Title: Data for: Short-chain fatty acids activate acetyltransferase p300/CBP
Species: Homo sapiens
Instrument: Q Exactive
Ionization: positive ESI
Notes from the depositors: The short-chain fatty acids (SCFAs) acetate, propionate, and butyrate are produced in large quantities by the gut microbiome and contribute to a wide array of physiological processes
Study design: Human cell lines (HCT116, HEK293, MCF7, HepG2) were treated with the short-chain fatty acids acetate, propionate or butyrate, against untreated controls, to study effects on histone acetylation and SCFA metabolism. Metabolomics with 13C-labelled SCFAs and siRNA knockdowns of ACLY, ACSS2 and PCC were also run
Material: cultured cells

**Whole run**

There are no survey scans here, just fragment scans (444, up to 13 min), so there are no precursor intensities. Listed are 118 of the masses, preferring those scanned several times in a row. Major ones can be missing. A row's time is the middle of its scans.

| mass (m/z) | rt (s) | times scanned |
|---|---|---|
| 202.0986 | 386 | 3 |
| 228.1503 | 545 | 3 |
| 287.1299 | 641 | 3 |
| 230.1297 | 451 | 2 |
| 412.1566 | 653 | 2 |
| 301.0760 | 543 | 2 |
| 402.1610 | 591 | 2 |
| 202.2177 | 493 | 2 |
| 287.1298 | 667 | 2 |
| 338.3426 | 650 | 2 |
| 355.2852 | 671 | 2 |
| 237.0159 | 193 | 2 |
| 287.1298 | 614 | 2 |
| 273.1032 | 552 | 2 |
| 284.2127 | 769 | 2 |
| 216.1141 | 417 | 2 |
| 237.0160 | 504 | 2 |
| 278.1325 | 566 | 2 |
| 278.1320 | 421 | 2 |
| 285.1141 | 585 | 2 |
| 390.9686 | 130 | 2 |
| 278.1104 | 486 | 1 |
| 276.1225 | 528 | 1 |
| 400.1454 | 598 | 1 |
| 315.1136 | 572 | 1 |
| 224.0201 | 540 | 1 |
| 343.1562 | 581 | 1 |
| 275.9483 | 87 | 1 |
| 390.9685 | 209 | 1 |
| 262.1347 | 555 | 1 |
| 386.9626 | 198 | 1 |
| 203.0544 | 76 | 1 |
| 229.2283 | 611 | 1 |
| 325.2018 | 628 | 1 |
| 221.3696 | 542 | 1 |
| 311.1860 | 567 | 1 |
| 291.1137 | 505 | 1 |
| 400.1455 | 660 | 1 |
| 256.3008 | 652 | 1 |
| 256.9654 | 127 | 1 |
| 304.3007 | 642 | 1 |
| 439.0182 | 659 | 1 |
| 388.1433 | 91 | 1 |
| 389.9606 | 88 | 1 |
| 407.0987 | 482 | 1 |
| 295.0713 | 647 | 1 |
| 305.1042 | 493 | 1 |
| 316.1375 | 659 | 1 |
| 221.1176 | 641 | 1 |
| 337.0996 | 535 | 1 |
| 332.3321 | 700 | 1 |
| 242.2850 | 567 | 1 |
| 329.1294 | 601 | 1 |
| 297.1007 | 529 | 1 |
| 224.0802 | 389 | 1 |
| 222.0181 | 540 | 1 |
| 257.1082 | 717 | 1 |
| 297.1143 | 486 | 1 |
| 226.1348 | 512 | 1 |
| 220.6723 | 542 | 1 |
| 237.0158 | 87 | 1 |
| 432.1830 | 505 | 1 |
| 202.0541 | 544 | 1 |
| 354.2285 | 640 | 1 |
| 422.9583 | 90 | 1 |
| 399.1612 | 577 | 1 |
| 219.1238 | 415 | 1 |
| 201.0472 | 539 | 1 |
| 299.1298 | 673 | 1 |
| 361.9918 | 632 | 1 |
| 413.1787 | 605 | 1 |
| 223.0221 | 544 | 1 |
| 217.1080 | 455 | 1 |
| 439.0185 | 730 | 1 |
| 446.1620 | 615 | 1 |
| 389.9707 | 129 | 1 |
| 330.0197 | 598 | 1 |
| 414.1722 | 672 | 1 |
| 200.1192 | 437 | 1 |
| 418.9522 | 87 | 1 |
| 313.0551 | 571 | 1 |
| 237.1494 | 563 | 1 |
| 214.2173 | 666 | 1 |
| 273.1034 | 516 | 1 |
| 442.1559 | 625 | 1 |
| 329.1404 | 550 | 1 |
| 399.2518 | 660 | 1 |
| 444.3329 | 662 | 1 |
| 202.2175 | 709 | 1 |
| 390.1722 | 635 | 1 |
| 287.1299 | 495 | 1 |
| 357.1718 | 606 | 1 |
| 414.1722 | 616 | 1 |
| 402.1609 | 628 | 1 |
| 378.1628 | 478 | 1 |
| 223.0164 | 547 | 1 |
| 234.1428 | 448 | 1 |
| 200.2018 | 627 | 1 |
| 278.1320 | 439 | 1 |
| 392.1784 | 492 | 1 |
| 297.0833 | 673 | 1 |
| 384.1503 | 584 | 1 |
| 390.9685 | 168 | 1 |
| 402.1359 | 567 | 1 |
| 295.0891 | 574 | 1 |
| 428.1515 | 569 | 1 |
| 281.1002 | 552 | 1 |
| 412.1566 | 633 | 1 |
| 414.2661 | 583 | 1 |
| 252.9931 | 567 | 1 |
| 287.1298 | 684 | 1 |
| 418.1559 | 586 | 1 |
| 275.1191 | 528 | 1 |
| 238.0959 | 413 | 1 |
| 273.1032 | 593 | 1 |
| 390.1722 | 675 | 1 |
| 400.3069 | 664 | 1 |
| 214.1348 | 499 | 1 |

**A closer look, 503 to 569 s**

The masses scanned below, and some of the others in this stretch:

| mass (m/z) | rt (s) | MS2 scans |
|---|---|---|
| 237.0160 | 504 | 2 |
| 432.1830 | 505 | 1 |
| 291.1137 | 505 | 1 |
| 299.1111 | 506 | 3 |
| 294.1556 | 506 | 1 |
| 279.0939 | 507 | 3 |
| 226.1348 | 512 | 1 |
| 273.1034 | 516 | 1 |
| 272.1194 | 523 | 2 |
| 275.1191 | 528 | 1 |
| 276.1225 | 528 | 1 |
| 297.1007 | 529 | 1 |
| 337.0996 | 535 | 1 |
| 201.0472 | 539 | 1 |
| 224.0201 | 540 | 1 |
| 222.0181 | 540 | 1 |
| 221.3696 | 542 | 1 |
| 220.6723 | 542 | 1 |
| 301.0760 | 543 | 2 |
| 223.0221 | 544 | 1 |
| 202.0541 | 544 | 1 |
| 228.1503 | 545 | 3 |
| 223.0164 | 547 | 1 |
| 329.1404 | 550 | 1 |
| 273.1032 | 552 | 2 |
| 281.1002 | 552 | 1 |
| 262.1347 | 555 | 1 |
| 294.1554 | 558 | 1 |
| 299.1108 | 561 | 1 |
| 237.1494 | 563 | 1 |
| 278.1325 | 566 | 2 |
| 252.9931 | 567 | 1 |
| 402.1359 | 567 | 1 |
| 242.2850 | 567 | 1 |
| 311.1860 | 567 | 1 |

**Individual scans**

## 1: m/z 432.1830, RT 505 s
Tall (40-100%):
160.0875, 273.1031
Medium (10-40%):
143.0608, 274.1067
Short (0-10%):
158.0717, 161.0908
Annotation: Small ions: 160.0875 C9H10N3+, 158.0717 C9H8N3+, 143.0608 C9H7N2+. Tentative formulas, best first: C19H26N7O3S+, score 0.19. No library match.

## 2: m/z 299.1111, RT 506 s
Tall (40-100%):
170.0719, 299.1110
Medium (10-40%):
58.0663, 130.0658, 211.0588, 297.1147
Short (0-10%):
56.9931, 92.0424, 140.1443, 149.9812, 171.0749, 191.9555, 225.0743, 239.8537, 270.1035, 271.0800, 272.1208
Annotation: Likely Triethyl citrate, CCOC(=O)CC(O)(CC(=O)OCC)C(=O)OCC (C12H20O7, [M+Na]+). A better scan would help confirm this.
Possible structures for C12H20O7 [M+Na]+ (probability): Triethyl citrate, CCOC(=O)CC(O)(CC(=O)OCC)C(=O)OCC 89%; other 11%
Assigned peaks: 299.1110 C12H20NaO7+ precursor; 271.0800 C10H16NaO7+; 225.0743 C9H14NaO5+; 211.0588 C8H12NaO5+

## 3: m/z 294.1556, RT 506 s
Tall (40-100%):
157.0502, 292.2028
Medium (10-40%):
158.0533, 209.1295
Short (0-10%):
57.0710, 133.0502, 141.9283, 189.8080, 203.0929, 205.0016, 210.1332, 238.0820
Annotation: Likely Triethyl citrate, CCOC(=O)CC(O)(CC(=O)OCC)C(=O)OCC (C12H20O7, [M+NH4]+). Class: Carboxylic acids and derivatives.
Possible structures for C12H20O7 [M+NH4]+ (probability): Triethyl citrate, CCOC(=O)CC(O)(CC(=O)OCC)C(=O)OCC 85%; other 15%

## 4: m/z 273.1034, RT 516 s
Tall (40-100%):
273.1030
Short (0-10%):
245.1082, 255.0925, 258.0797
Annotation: C18H13N2O+; most likely C18H12N2O as [M+H]+. No structure assigned.
Possible structures for C18H12N2O [M+H]+ (probability): 5,7-dihydroindolo[2,3-b]carbazol-6-ol, Oc1c2[nH]c3ccccc3c2cc2c1[nH]c1ccccc12 24%; 11,12-dihydroindolo[2,3-a]carbazol-5-ol, Oc1cc2c3ccccc3[nH]c2c2[nH]c3ccccc3c12 22%; O=C1C2=C3Nc4ccccc4C3C=CN2c2ccccc21 14%; 3-(quinolin-8-ylmethylidene)-1H-indol-2-one, O=C1Nc2ccccc2C1=Cc1cccc2cccnc12 5%; other 35%
Assigned peaks: 273.1030 C18H13N2O+ precursor; 258.0797 C17H10N2O+•; 255.0925 C18H11N2+; 245.1082 C17H13N2+

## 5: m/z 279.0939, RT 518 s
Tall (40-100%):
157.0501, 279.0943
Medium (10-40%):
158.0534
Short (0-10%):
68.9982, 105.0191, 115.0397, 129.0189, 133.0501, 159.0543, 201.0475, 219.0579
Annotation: Ion formula probably C18H16OP+.

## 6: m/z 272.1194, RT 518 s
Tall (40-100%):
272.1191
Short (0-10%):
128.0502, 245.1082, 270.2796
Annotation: Ion formula probably C18H14N3+.
Assigned peaks: 272.1191 C18H14N3+ precursor; 245.1082 C17H13N2+; 128.0502 C9H6N+

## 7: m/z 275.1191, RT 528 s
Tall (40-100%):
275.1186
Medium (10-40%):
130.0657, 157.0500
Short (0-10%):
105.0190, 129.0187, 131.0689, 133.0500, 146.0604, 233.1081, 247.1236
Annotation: Small ions: 130.0657 C9H8N+. Possible markers: 130.0657 (indole methylene). No confident formula. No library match.

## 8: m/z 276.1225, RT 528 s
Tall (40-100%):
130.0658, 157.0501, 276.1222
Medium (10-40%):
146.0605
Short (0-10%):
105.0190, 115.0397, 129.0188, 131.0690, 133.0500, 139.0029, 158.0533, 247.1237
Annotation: Ion formula probably C13H19NNaO4+.
Assigned peaks: 276.1222 C13H19NNaO4+ precursor; 146.0605 C9H8NO+; 133.0500 C5H9O4+; 130.0658 C9H8N+; 129.0188 C5H5O4+

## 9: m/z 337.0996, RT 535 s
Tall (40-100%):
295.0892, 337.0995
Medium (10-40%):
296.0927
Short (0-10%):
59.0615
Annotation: Precursor loses C2H2O to 295.0892. Tentative formulas, best first: C20H18O3P+, score 0.15; C19H14FN2O3+, score 0.11. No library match.

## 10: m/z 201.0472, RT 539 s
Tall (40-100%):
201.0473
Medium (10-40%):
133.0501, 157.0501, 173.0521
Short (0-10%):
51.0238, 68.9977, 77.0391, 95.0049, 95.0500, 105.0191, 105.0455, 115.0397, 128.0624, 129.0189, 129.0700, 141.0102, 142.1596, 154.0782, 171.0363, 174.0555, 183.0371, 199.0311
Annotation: Ion formula probably C12H10OP+. A better scan would help confirm this.

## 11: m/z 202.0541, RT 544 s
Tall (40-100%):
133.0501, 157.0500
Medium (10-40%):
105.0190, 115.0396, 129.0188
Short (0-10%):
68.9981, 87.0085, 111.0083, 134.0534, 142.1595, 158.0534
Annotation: Small ions: 115.0396 C5H7O3+. No confident formula. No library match.

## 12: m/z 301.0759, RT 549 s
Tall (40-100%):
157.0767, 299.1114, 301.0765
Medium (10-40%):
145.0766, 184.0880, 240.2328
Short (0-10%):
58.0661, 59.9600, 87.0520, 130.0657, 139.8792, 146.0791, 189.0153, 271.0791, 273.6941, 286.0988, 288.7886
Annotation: Ion formula probably C18H15NaOP+. Another ion of the same compound would help confirm this.

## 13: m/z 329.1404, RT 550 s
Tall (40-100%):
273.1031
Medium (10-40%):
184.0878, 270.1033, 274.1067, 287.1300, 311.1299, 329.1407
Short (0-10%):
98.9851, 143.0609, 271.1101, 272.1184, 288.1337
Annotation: Precursor loses H2O to 311.1299, C2H2O to 287.1300. Tentative formulas, best first: C12H21N6O3S+, score 0.73; C17H23ClN2NaO+, score 0.11; C20H17N4O+, score 0.10. The first would be C12H20N6O3S as [M+H]+. Assuming C12H21N6O3S+: fragments: 311.1299 C12H19N6O2S+, 287.1300 C10H19N6O2S+, 273.1031 C10H17N4O3S+, 270.1033 C10H16N5O2S+, 143.0609 C9H7N2+. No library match.

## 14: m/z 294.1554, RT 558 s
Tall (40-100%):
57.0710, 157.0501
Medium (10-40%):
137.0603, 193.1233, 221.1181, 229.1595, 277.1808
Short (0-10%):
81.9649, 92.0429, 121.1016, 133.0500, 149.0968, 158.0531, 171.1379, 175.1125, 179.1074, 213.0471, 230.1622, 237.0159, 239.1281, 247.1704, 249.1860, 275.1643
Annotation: Tentatively Triethyl citrate, CCOC(=O)CC(O)(CC(=O)OCC)C(=O)OCC (C12H20O7, [M+NH4]+).
Possible structures for C12H20O7 [M+NH4]+ (probability): Triethyl citrate, CCOC(=O)CC(O)(CC(=O)OCC)C(=O)OCC 64%; other 36%
Assigned peaks: 179.1074 C11H15O2+; 149.0968 C10H13O+; 137.0603 C8H9O2+; 57.0710 C4H9+

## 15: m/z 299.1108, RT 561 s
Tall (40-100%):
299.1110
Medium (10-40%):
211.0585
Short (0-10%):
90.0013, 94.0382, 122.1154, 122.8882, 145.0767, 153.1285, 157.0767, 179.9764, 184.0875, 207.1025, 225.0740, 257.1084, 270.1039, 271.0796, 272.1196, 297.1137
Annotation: The ion is C12H20NaO7+. A better scan would help confirm this.

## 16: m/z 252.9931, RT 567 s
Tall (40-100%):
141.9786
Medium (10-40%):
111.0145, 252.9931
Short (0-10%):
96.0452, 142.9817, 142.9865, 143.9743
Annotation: Tentatively 2-(pyridin-2-yltrisulfanyl)pyridine, c1ccc(SSSc2ccccn2)nc1 (C10H8N2S3, [M+H]+).
Possible structures for C10H8N2S3 [M+H]+ (probability): 2-(pyridin-2-yltrisulfanyl)pyridine, c1ccc(SSSc2ccccn2)nc1 52%; 3-(pyridin-3-yltrisulfanyl)pyridine, c1cncc(SSSc2cccnc2)c1 4%; 4-(pyridin-4-yltrisulfanyl)pyridine, c1cc(SSSc2ccncc2)ccn1 3%; other 41%
Assigned peaks: 252.9931 C10H9N2S3+ precursor; 141.9786 C5H4NS2+; 111.0145 C5H5NS+•

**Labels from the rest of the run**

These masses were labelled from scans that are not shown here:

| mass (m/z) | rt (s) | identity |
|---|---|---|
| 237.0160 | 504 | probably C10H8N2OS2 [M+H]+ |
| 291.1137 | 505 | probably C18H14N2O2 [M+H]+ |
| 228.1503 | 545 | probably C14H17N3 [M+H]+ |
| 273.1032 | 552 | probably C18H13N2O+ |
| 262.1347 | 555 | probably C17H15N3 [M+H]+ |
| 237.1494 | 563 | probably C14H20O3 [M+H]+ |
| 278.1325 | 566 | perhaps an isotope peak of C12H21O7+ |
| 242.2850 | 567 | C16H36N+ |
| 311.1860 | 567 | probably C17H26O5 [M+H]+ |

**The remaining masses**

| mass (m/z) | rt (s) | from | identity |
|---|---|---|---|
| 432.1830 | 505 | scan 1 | not assigned |
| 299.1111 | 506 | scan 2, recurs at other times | likely Triethyl citrate, C12H20O7 [M+Na]+, usually a lab contaminant (perhaps background, or a peak's tail) |
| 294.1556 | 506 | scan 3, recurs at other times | likely Triethyl citrate, C12H20O7 [M+NH4]+, usually a lab contaminant (perhaps background, or a peak's tail) |
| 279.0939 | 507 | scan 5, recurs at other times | tentatively C18H16OP+ (perhaps background, or a peak's tail) |
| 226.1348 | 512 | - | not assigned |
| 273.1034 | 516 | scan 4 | probably C18H12N2O [M+H]+ |
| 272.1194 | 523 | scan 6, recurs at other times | tentatively C18H14N3+ (perhaps background, or a peak's tail) |
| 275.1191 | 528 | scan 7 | not assigned |
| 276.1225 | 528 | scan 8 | tentatively C13H19NNaO4+ |
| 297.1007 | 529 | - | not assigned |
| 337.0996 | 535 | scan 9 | not assigned |
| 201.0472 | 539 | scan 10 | tentatively C12H10OP+ |
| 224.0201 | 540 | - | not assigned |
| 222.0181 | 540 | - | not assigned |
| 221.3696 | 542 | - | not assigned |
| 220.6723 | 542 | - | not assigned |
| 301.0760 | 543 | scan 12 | tentatively C18H15NaOP+ |
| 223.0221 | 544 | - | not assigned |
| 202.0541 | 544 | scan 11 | not assigned |
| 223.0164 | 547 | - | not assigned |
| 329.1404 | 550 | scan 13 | not assigned |
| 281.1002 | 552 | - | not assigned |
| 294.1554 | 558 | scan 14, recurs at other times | tentatively Triethyl citrate, C12H20O7 [M+NH4]+, usually a lab contaminant (perhaps background, or a peak's tail) |
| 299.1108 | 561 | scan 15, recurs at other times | probably C12H20NaO7+ (perhaps background, or a peak's tail) |
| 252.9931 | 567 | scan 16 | tentatively 2-(pyridin-2-yltrisulfanyl)pyridine, C10H8N2S3 [M+H]+ |
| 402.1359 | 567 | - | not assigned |